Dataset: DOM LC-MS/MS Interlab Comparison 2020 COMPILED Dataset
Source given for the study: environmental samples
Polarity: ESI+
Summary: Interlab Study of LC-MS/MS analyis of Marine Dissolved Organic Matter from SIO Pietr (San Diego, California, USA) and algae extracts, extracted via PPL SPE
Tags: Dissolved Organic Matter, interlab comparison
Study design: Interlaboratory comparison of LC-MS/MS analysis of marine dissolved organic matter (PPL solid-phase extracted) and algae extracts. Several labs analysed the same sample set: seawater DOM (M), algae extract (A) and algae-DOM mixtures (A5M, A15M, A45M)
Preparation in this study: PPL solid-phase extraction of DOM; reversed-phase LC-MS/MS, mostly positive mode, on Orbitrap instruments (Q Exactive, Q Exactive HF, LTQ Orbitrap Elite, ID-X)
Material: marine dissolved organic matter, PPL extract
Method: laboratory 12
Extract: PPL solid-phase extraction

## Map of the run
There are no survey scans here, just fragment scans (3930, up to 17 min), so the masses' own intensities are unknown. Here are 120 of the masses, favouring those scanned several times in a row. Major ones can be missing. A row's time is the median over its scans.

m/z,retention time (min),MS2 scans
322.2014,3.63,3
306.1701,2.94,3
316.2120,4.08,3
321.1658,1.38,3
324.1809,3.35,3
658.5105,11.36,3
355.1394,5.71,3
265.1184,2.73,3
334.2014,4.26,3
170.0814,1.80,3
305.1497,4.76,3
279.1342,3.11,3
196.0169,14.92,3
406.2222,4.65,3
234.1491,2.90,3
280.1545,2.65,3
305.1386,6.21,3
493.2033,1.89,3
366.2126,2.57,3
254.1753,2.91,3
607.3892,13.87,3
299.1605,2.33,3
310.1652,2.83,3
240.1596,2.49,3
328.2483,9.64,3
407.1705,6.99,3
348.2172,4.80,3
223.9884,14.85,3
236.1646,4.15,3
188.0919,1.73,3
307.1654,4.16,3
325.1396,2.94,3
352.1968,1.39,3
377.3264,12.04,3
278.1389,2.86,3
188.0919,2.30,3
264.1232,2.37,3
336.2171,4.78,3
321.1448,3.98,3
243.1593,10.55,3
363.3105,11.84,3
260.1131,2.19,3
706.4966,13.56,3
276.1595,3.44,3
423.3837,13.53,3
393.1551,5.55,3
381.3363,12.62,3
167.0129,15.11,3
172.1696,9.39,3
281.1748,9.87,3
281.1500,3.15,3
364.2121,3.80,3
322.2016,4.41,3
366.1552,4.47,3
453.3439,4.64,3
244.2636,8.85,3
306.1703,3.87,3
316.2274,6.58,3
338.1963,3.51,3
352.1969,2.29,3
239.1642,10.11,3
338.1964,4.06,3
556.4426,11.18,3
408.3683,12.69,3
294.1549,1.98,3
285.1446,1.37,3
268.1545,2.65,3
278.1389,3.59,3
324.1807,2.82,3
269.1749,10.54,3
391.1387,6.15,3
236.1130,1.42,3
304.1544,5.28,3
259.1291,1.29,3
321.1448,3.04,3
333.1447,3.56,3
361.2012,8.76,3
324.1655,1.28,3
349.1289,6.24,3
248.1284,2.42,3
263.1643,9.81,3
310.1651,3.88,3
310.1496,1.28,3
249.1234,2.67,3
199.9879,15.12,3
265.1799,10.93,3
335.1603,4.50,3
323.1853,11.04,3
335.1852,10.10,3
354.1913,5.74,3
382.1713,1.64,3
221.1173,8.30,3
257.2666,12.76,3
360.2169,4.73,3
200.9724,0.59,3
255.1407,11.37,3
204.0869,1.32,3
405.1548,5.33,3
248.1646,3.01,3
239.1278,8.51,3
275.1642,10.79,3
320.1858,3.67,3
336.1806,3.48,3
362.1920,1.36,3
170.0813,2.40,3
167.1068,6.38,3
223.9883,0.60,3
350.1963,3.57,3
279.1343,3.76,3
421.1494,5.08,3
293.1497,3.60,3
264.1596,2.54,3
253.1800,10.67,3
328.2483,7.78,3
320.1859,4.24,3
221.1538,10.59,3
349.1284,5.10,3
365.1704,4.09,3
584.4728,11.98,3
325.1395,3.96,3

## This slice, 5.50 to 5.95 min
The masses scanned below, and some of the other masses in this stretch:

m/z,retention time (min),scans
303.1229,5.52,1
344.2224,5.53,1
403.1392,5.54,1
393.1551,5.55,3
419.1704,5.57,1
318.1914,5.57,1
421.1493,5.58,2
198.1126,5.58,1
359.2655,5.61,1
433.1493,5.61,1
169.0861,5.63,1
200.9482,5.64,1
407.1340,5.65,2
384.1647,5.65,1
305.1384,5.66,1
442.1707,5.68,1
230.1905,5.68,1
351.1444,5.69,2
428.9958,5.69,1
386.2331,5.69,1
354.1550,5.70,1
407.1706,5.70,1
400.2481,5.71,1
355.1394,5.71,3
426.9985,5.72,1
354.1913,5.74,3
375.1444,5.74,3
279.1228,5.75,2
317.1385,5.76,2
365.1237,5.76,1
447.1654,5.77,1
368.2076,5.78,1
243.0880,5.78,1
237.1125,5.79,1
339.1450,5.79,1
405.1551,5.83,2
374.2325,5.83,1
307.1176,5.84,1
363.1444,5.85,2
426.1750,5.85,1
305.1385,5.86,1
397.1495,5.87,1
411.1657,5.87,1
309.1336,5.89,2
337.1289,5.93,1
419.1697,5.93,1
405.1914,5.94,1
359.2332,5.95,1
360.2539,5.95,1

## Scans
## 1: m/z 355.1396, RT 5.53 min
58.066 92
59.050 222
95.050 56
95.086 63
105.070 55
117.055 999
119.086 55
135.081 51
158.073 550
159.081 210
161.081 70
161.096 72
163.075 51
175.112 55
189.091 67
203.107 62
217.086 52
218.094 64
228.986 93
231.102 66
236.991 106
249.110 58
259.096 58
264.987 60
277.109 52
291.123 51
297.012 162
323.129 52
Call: Likely formula C17H22O8 ([M+H]+, ion C17H23O8+). This scan alone may not settle the call. Estimated probability 0.86.
Peak assignments: 291.123 = C16H19O5+ (loss of CH2O2 + H2O) | 277.109 = C15H17O5+ (loss of C2H6O3) | 231.102 = C14H15O3+ (loss of C3H8O5) | 217.086 = C13H13O3+ (loss of C4H10O5) | 203.107 = C13H15O2+ (loss of C4H8O6) | 189.091 = C12H13O2+ (loss of C5H10O6) | 175.112 = C12H15O+ (loss of C5H8O7) | 163.075 = C10H11O2+ (loss of C7H12O6) | 161.096 = C11H13O+ (loss of C6H10O7) | 161.081 = C7H13O4+ (loss of C10H10O4) | 159.081 = C11H11O+ (loss of C6H12O7) | 158.073 = C11H10O+• | 135.081 = C9H11O+ | 119.086 = C9H11+ | 117.055 = C5H9O3+ | 105.070 = C8H9+ | 95.086 = C7H11+ | 95.050 = C6H7O+ | 59.050 = C3H7O+

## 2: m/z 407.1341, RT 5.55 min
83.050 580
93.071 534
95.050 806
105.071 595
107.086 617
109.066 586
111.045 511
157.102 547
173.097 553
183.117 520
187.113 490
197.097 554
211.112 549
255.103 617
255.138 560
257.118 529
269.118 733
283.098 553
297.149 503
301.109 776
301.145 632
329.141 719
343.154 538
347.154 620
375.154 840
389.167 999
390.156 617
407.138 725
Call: Likely formula C20H22O9 ([M+H]+, ion C20H23O9+). Estimated probability 0.82.
Peak assignments: 407.138 = C20H23O9+ (precursor) | 329.141 = C19H21O5+ (loss of CH2O4) | 301.145 = C18H21O4+ (loss of C2H2O5) | 283.098 = C17H15O4+ (loss of C3H8O5) | 269.118 = C17H17O3+ (loss of C3H6O6) | 257.118 = C16H17O3+ (loss of C4H6O6) | 255.138 = C17H19O2+ (loss of C3H4O7) | 255.103 = C16H15O3+ (loss of C4H8O6) | 211.112 = C15H15O+ (loss of C5H8O8) | 197.097 = C14H13O+ | 187.113 = C13H15O+ | 183.117 = C14H15+ | 173.097 = C12H13O+ | 157.102 = C12H13+ | 111.045 = C6H7O2+ | 109.066 = C7H9O+ | 107.086 = C8H11+ | 105.071 = C8H9+ | 95.050 = C6H7O+ | 93.071 = C7H9+ | 83.050 = C5H7O+

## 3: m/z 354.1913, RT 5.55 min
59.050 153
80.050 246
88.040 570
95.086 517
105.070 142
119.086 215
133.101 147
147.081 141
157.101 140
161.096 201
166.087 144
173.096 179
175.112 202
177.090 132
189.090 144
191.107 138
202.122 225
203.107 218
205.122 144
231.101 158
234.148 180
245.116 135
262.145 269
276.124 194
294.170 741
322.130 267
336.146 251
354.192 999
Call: Likely formula C18H27NO6 ([M+H]+, ion C18H28NO6+). Estimated probability 0.86.
Peak assignments: 354.192 = C18H28NO6+ (precursor) | 276.124 = C15H18NO4+ | 262.145 = C15H20NO3+ (loss of C3H8O3) | 205.122 = C13H17O2+ (loss of C5H11NO4) | 203.107 = C13H15O2+ (loss of C5H13NO4) | 191.107 = C12H15O2+ (loss of C6H13NO4) | 175.112 = C12H15O+ (loss of C6H13NO5) | 173.096 = C12H13O+ (loss of C6H15NO5) | 166.087 = C9H12NO2+ (loss of C9H16O4) | 161.096 = C11H13O+ (loss of C7H15NO5) | 157.101 = C12H13+ (loss of C6H15NO6) | 147.081 = C10H11O+ | 119.086 = C9H11+ | 105.070 = C8H9+ | 95.086 = C7H11+ | 88.040 = C3H6NO2+ | 80.050 = C5H6N+ | 59.050 = C3H7O+

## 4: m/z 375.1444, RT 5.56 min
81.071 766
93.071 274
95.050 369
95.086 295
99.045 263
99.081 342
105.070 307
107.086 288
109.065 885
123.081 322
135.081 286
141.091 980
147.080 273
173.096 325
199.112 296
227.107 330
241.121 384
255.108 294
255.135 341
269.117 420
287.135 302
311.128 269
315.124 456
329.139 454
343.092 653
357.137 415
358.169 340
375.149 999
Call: Likely formula C20H22O7 ([M+H]+, ion C20H23O7+). Estimated probability 0.88.
Peak assignments: 375.149 = C20H23O7+ (precursor) | 329.139 = C19H21O5+ (loss of CH2O2) | 315.124 = C18H19O5+ (loss of C2H4O2) | 311.128 = C19H19O4+ (loss of CH2O2 + H2O) | 227.107 = C15H15O2+ (loss of C5H8O5) | 199.112 = C14H15O+ (loss of C6H8O6) | 173.096 = C12H13O+ | 147.080 = C10H11O+ | 141.091 = C8H13O2+ | 135.081 = C9H11O+ | 109.065 = C7H9O+ | 107.086 = C8H11+ | 105.070 = C8H9+ | 99.081 = C6H11O+ | 99.045 = C5H7O2+ | 95.086 = C7H11+ | 95.050 = C6H7O+ | 93.071 = C7H9+ | 81.071 = C6H9+

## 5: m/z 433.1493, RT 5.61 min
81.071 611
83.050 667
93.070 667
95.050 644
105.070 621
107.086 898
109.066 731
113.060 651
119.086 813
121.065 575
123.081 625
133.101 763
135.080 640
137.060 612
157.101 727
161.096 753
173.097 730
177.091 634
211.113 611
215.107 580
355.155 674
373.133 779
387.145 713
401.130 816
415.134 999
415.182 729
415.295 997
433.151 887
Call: Likely formula C22H24O9 ([M+H]+, ion C22H25O9+). Estimated probability 0.84.
Peak assignments: 433.151 = C22H25O9+ (precursor) | 387.145 = C21H23O7+ (loss of CH2O2) | 355.155 = C21H23O5+ (loss of CH2O4) | 215.107 = C14H15O2+ | 211.113 = C15H15O+ | 177.091 = C11H13O2+ | 173.097 = C12H13O+ | 161.096 = C11H13O+ | 157.101 = C12H13+ | 137.060 = C8H9O2+ | 135.080 = C9H11O+ | 121.065 = C8H9O+ | 119.086 = C9H11+ | 113.060 = C6H9O2+ | 109.066 = C7H9O+ | 107.086 = C8H11+ | 105.070 = C8H9+ | 95.050 = C6H7O+ | 93.070 = C7H9+ | 83.050 = C5H7O+ | 81.071 = C6H9+

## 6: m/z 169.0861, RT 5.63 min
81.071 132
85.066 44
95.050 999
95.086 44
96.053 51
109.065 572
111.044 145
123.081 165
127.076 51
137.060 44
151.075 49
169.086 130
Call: Composition C9H13O3+; not identified further. Estimated probability 0.99.
Peak assignments: 169.086 = C9H13O3+ (precursor) | 151.075 = C9H11O2+ (loss of H2O) | 137.060 = C8H9O2+ (loss of CH4O) | 127.076 = C7H11O2+ (loss of C2H2O) | 111.044 = C6H7O2+ (loss of C3H6O) | 109.065 = C7H9O+ (loss of C2H4O2) | 95.086 = C7H11+ (loss of C2H2O3) | 95.050 = C6H7O+ (loss of C3H6O2) | 85.066 = C5H9O+ (loss of C4H4O2) | 81.071 = C6H9+ (loss of C3H4O3)

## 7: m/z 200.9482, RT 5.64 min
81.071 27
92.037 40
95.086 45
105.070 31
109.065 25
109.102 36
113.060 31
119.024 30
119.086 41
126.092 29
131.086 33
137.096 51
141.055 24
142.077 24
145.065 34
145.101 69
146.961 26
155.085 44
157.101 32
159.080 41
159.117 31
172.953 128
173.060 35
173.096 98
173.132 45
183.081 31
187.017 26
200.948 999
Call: Mass differences fit CO to 172.953.

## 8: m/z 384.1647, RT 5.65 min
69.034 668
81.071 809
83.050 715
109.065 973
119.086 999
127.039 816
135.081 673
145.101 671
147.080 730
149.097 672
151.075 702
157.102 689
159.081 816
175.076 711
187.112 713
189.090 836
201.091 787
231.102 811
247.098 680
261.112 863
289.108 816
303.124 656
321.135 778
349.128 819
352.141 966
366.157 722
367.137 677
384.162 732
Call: Ion formula probably C18H26NO8+. This scan alone may not settle the call. Estimated probability 0.89.
Peak assignments: 366.157 = C18H24NO7+ (loss of H2O) | 352.141 = C17H22NO7+ (loss of CH4O) | 321.135 = C17H21O6+ (loss of CH5NO2) | 303.124 = C17H19O5+ | 289.108 = C16H17O5+ | 261.112 = C15H17O4+ (loss of C3H9NO4) | 247.098 = C14H15O4+ (loss of C4H11NO4) | 231.102 = C14H15O3+ (loss of C4H11NO5) | 201.091 = C13H13O2+ (loss of C5H13NO6) | 187.112 = C13H15O+ (loss of C5H11NO7) | 175.076 = C11H11O2+ | 159.081 = C11H11O+ | 157.102 = C12H13+ | 151.075 = C9H11O2+ | 149.097 = C10H13O+ | 147.080 = C10H11O+ | 145.101 = C11H13+ | 135.081 = C9H11O+ | 127.039 = C6H7O3+ | 119.086 = C9H11+ | 109.065 = C7H9O+ | 83.050 = C5H7O+ | 81.071 = C6H9+ | 69.034 = C4H5O+

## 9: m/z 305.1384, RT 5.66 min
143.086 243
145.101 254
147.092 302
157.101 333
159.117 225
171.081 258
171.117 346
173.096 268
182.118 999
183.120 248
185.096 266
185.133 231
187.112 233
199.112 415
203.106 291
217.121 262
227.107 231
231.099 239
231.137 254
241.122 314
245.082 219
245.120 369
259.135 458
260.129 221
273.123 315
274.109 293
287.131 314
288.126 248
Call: Likely formula C17H20O5 ([M+H]+, ion C17H21O5+). Estimated probability 0.84.
Peak assignments: 259.135 = C16H19O3+ (loss of CH2O2) | 245.082 = C14H13O4+ (loss of C3H8O) | 241.122 = C16H17O2+ (loss of CH2O2 + H2O) | 227.107 = C15H15O2+ (loss of C2H6O3) | 199.112 = C14H15O+ (loss of C3H6O4) | 187.112 = C13H15O+ (loss of C4H6O4) | 185.133 = C14H17+ (loss of C3H4O5) | 185.096 = C13H13O+ (loss of C4H8O4) | 173.096 = C12H13O+ (loss of C5H8O4) | 171.117 = C13H15+ (loss of C4H6O5) | 171.081 = C12H11O+ (loss of C5H10O4) | 159.117 = C12H15+ (loss of C5H6O5) | 157.101 = C12H13+ (loss of C5H8O5) | 145.101 = C11H13+ (loss of C6H8O5) | 143.086 = C11H11+ (loss of C6H10O5)

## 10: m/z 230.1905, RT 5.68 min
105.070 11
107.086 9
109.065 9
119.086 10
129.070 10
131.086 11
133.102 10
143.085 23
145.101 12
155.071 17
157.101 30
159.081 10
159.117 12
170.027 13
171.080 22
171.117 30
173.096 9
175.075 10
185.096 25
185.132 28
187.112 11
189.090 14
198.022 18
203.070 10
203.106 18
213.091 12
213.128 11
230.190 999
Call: Ion formula probably C16H24N+.

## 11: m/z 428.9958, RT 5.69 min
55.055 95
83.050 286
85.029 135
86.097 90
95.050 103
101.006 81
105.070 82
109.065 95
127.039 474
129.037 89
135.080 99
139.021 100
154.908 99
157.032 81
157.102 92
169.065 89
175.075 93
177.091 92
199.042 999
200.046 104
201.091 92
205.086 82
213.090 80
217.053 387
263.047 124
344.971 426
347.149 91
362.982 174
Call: Small ions: 157.102 C12H13+, 127.039 C6H7O3+, 109.065 C7H9O+, 105.070 C8H9+, 95.050 C6H7O+, 86.097 C5H12N+, 85.029 C4H5O2+, 83.050 C5H7O+.

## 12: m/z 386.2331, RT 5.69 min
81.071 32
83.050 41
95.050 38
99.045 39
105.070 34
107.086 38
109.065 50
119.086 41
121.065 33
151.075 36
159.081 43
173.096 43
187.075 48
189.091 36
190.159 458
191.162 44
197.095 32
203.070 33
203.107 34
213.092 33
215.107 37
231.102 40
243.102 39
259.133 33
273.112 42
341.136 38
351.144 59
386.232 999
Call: Tentative formulas, best first: C23H32NO4+ 0.74. Under C23H32NO4+: assigned product ions: 259.133 C16H19O3+, 243.102 C15H15O3+, 231.102 C14H15O3+, 215.107 C14H15O2+, 213.092 C14H13O2+, 203.107 C13H15O2+, 203.070 C12H11O3+, 190.159 C13H20N+, 189.091 C12H13O2+, 187.075 C12H11O2+, 173.096 C12H13O+, 159.081 C11H11O+, 151.075 C9H11O2+, 121.065 C8H9O+, 119.086 C9H11+, 109.065 C7H9O+, 107.086 C8H11+, 105.070 C8H9+, 99.045 C5H7O2+, 95.050 C6H7O+, 83.050 C5H7O+, 81.071 C6H9+.

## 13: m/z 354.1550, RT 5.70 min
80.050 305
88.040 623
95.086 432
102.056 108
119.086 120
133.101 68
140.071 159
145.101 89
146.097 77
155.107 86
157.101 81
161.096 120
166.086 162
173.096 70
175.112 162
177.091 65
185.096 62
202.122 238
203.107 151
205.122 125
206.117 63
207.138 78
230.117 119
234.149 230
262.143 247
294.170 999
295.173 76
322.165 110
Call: Composition C17H24NO7+; not identified further. Estimated probability 0.97.
Peak assignments: 230.117 = C14H16NO2+ (loss of C3H8O5) | 207.138 = C13H19O2+ (loss of C4H5NO5) | 206.117 = C12H16NO2+ (loss of C5H8O5) | 205.122 = C13H17O2+ (loss of C4H7NO5) | 203.107 = C13H15O2+ (loss of C4H9NO5) | 202.122 = C13H16NO+ (loss of C4H8O6) | 185.096 = C13H13O+ (loss of C4H11NO6) | 175.112 = C12H15O+ (loss of C5H9NO6) | 173.096 = C12H13O+ (loss of C5H11NO6) | 166.086 = C9H12NO2+ (loss of C8H12O5) | 161.096 = C11H13O+ (loss of C6H11NO6) | 157.101 = C12H13+ (loss of C5H11NO7) | 155.107 = C9H15O2+ (loss of C8H9NO5) | 146.097 = C10H12N+ | 145.101 = C11H13+ | 140.071 = C7H10NO2+ | 119.086 = C9H11+ | 102.056 = C4H8NO2+ | 95.086 = C7H11+ | 88.040 = C3H6NO2+ | 80.050 = C5H6N+

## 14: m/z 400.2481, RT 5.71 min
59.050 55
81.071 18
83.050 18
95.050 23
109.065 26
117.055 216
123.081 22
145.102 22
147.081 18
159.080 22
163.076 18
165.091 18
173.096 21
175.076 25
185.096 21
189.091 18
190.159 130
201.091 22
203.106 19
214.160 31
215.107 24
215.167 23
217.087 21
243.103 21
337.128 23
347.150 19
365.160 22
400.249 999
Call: Ion formula probably C24H34NO4+. Estimated probability 0.72.
Peak assignments: 400.249 = C24H34NO4+ (precursor) | 243.103 = C15H15O3+ (loss of C9H19NO) | 217.087 = C13H13O3+ (loss of C11H21NO) | 215.167 = C15H21N+• | 215.107 = C14H15O2+ (loss of C10H19NO2) | 214.160 = C15H20N+ (loss of C9H14O4) | 203.106 = C13H15O2+ (loss of C11H19NO2) | 201.091 = C13H13O2+ (loss of C11H21NO2) | 190.159 = C13H20N+ | 189.091 = C12H13O2+ | 185.096 = C13H13O+ | 175.076 = C11H11O2+ | 173.096 = C12H13O+ | 165.091 = C10H13O2+ | 163.076 = C10H11O2+ | 159.080 = C11H11O+ | 147.081 = C10H11O+ | 145.102 = C11H13+ | 117.055 = C5H9O3+ | 109.065 = C7H9O+ | 95.050 = C6H7O+ | 83.050 = C5H7O+ | 81.071 = C6H9+ | 59.050 = C3H7O+

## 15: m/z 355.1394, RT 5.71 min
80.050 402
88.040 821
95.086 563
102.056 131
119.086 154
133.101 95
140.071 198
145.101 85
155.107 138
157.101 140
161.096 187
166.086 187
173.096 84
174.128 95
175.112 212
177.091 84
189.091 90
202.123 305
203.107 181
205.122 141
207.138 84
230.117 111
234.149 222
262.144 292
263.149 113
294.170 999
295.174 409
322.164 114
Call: Composition C17H23O8+; not identified further. This scan alone may not settle the call. Much of the strong signal is not assigned to this ion.

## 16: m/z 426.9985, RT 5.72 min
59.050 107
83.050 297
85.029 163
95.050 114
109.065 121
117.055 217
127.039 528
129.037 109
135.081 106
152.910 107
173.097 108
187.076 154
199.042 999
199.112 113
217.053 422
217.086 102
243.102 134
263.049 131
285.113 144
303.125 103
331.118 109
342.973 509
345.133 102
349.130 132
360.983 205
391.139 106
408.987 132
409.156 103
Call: Small ions: 135.081 C9H11O+, 127.039 C6H7O3+, 117.055 C5H9O3+, 109.065 C7H9O+, 95.050 C6H7O+, 83.050 C5H7O+.

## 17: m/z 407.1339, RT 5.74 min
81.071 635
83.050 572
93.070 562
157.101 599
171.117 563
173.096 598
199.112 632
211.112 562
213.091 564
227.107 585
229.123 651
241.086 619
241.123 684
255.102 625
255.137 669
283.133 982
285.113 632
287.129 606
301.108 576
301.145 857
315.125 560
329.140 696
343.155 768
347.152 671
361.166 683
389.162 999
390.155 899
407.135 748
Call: Likely formula C20H22O9 ([M+H]+, ion C20H23O9+). Estimated probability 0.84.
Peak assignments: 407.135 = C20H23O9+ (precursor) | 329.140 = C19H21O5+ (loss of CH2O4) | 315.125 = C18H19O5+ (loss of C2H4O4) | 301.145 = C18H21O4+ (loss of C2H2O5) | 301.108 = C17H17O5+ (loss of C3H6O4) | 287.129 = C17H19O4+ (loss of C3H4O5) | 285.113 = C17H17O4+ (loss of C3H6O5) | 283.133 = C18H19O3+ (loss of C2H4O6) | 255.102 = C16H15O3+ (loss of C4H8O6) | 241.123 = C16H17O2+ (loss of C4H6O7) | 241.086 = C15H13O3+ (loss of C5H10O6) | 229.123 = C15H17O2+ (loss of C5H6O7) | 227.107 = C15H15O2+ (loss of C5H8O7) | 213.091 = C14H13O2+ (loss of C6H10O7) | 211.112 = C15H15O+ (loss of C5H8O8) | 199.112 = C14H15O+ | 173.096 = C12H13O+ | 171.117 = C13H15+ | 157.101 = C12H13+ | 93.070 = C7H9+ | 83.050 = C5H7O+ | 81.071 = C6H9+

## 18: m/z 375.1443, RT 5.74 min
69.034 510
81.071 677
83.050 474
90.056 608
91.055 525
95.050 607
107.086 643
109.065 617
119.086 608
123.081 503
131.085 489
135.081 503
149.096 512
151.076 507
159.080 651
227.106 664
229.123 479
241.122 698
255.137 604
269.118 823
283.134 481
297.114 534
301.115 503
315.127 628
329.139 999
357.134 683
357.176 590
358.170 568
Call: Likely formula C20H22O7 ([M+H]+, ion C20H23O7+). Estimated probability 0.86.
Peak assignments: 357.134 = C20H21O6+ (loss of H2O) | 329.139 = C19H21O5+ (loss of CH2O2) | 297.114 = C18H17O4+ (loss of C2H6O3) | 283.134 = C18H19O3+ (loss of C2H4O4) | 269.118 = C17H17O3+ (loss of C3H6O4) | 229.123 = C15H17O2+ (loss of C5H6O5) | 159.080 = C11H11O+ | 151.076 = C9H11O2+ | 149.096 = C10H13O+ | 135.081 = C9H11O+ | 131.085 = C10H11+ | 119.086 = C9H11+ | 109.065 = C7H9O+ | 107.086 = C8H11+ | 95.050 = C6H7O+ | 91.055 = C7H7+ | 83.050 = C5H7O+ | 81.071 = C6H9+ | 69.034 = C4H5O+

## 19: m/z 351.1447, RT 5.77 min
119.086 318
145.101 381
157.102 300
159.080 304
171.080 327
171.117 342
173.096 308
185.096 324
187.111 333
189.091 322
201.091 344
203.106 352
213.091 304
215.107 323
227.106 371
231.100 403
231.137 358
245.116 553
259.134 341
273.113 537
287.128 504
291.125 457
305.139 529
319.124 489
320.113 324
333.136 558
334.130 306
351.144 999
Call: Likely formula C18H22O7 ([M+H]+, ion C18H23O7+). Estimated probability 0.86.
Peak assignments: 351.144 = C18H23O7+ (precursor) | 305.139 = C17H21O5+ (loss of CH2O2) | 287.128 = C17H19O4+ (loss of CH2O2 + H2O) | 273.113 = C16H17O4+ (loss of C2H6O3) | 259.134 = C16H19O3+ (loss of C2H4O4) | 215.107 = C14H15O2+ (loss of C4H8O5) | 213.091 = C14H13O2+ (loss of C4H10O5) | 203.106 = C13H15O2+ (loss of C5H8O5) | 201.091 = C13H13O2+ (loss of C5H10O5) | 189.091 = C12H13O2+ (loss of C6H10O5) | 187.111 = C13H15O+ (loss of C5H8O6) | 185.096 = C13H13O+ (loss of C5H10O6) | 173.096 = C12H13O+ (loss of C6H10O6) | 171.117 = C13H15+ (loss of C5H8O7) | 159.080 = C11H11O+ (loss of C7H12O6) | 157.102 = C12H13+ (loss of C6H10O7) | 145.101 = C11H13+ | 119.086 = C9H11+

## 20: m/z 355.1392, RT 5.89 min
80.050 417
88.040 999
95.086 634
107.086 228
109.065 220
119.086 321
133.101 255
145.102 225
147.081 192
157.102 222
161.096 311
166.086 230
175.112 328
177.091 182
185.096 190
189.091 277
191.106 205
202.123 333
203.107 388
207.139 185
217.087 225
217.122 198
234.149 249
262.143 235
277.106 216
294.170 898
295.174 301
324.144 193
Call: Likely formula C17H22O8 ([M+H]+, ion C17H23O8+). Estimated probability 0.97.
Peak assignments: 217.122 = C14H17O2+ (loss of C3H6O6) | 217.087 = C13H13O3+ (loss of C4H10O5) | 207.139 = C13H19O2+ (loss of C4H4O6) | 203.107 = C13H15O2+ (loss of C4H8O6) | 191.106 = C12H15O2+ (loss of C5H8O6) | 189.091 = C12H13O2+ (loss of C5H10O6) | 185.096 = C13H13O+ (loss of C4H10O7) | 177.091 = C11H13O2+ (loss of C6H10O6) | 175.112 = C12H15O+ (loss of C5H8O7) | 161.096 = C11H13O+ (loss of C6H10O7) | 157.102 = C12H13+ (loss of C5H10O8) | 147.081 = C10H11O+ | 145.102 = C11H13+ | 119.086 = C9H11+ | 109.065 = C7H9O+ | 107.086 = C8H11+ | 95.086 = C7H11+

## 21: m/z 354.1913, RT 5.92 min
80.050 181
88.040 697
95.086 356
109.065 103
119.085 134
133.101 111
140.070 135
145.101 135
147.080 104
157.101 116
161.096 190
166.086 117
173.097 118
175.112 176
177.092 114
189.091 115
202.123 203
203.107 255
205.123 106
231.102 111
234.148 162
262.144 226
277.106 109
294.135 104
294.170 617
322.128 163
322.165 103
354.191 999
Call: Likely formula C18H27NO6 ([M+H]+, ion C18H28NO6+). Estimated probability 0.85.
Peak assignments: 354.191 = C18H28NO6+ (precursor) | 322.165 = C17H24NO5+ (loss of CH4O) | 294.135 = C15H20NO5+ (loss of C3H8O) | 262.144 = C15H20NO3+ (loss of C3H8O3) | 205.123 = C13H17O2+ (loss of C5H11NO4) | 203.107 = C13H15O2+ (loss of C5H13NO4) | 202.123 = C13H16NO+ (loss of C5H12O5) | 189.091 = C12H13O2+ (loss of C6H15NO4) | 177.092 = C11H13O2+ (loss of C7H15NO4) | 175.112 = C12H15O+ (loss of C6H13NO5) | 173.097 = C12H13O+ (loss of C6H15NO5) | 166.086 = C9H12NO2+ (loss of C9H16O4) | 161.096 = C11H13O+ (loss of C7H15NO5) | 157.101 = C12H13+ (loss of C6H15NO6) | 147.080 = C10H11O+ | 145.101 = C11H13+ | 140.070 = C7H10NO2+ | 119.085 = C9H11+ | 109.065 = C7H9O+ | 95.086 = C7H11+ | 88.040 = C3H6NO2+ | 80.050 = C5H6N+

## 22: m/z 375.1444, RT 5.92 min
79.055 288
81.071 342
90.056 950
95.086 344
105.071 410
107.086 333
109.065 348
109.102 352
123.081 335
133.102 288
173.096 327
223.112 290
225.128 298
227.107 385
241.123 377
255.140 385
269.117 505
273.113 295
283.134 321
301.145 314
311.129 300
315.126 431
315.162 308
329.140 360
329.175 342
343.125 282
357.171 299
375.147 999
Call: Likely formula C20H22O7 ([M+H]+, ion C20H23O7+). Estimated probability 0.70.
Peak assignments: 375.147 = C20H23O7+ (precursor) | 329.140 = C19H21O5+ (loss of CH2O2) | 311.129 = C19H19O4+ (loss of CH2O2 + H2O) | 301.145 = C18H21O4+ (loss of C2H2O3) | 283.134 = C18H19O3+ (loss of C2H4O4) | 273.113 = C16H17O4+ (loss of C4H6O3) | 269.117 = C17H17O3+ (loss of C3H6O4) | 255.140 = C17H19O2+ (loss of C3H4O5) | 241.123 = C16H17O2+ (loss of C4H6O5) | 227.107 = C15H15O2+ (loss of C5H8O5) | 225.128 = C16H17O+ (loss of C4H6O6) | 223.112 = C16H15O+ (loss of C4H8O6) | 173.096 = C12H13O+ | 109.102 = C8H13+ | 109.065 = C7H9O+ | 107.086 = C8H11+ | 105.071 = C8H9+ | 95.086 = C7H11+ | 81.071 = C6H9+ | 79.055 = C6H7+

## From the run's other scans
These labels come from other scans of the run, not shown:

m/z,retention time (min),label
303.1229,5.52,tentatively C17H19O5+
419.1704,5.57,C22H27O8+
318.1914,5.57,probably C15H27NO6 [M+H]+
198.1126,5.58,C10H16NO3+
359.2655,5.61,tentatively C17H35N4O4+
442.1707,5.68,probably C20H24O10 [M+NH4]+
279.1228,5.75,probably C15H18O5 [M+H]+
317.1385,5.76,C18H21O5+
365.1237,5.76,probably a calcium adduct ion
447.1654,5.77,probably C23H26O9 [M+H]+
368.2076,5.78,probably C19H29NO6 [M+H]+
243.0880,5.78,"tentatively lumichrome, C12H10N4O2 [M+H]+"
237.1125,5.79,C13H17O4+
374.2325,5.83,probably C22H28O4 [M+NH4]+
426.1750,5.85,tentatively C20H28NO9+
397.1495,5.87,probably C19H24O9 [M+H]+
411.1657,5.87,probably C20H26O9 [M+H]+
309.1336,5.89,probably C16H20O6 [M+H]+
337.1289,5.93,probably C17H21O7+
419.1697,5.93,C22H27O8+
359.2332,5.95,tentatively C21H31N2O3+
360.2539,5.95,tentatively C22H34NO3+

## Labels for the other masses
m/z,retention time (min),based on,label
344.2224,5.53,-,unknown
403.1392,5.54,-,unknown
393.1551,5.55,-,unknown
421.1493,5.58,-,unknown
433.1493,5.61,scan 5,probably C22H24O9 [M+H]+
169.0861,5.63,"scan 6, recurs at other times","C9H13O3+ (perhaps background, or a peak's tail)"
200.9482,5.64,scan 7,unknown
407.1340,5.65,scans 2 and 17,probably C20H22O9 [M+H]+
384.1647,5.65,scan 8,tentatively C18H26NO8+
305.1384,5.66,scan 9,probably C17H20O5 [M+H]+
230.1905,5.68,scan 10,tentatively C16H24N+
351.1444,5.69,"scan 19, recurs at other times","probably C18H22O7 [M+H]+ (perhaps background, or a peak's tail)"
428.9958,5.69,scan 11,unknown
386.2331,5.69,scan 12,unknown
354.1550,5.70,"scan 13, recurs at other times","C17H24NO7+ (perhaps background, or a peak's tail)"
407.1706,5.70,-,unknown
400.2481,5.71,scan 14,tentatively C24H34NO4+
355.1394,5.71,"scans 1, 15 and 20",probably C17H22O8 [M+H]+
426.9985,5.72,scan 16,unknown
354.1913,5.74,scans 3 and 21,probably C18H27NO6 [M+H]+
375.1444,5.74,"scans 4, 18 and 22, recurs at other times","probably C20H22O7 [M+H]+ (perhaps background, or a peak's tail)"
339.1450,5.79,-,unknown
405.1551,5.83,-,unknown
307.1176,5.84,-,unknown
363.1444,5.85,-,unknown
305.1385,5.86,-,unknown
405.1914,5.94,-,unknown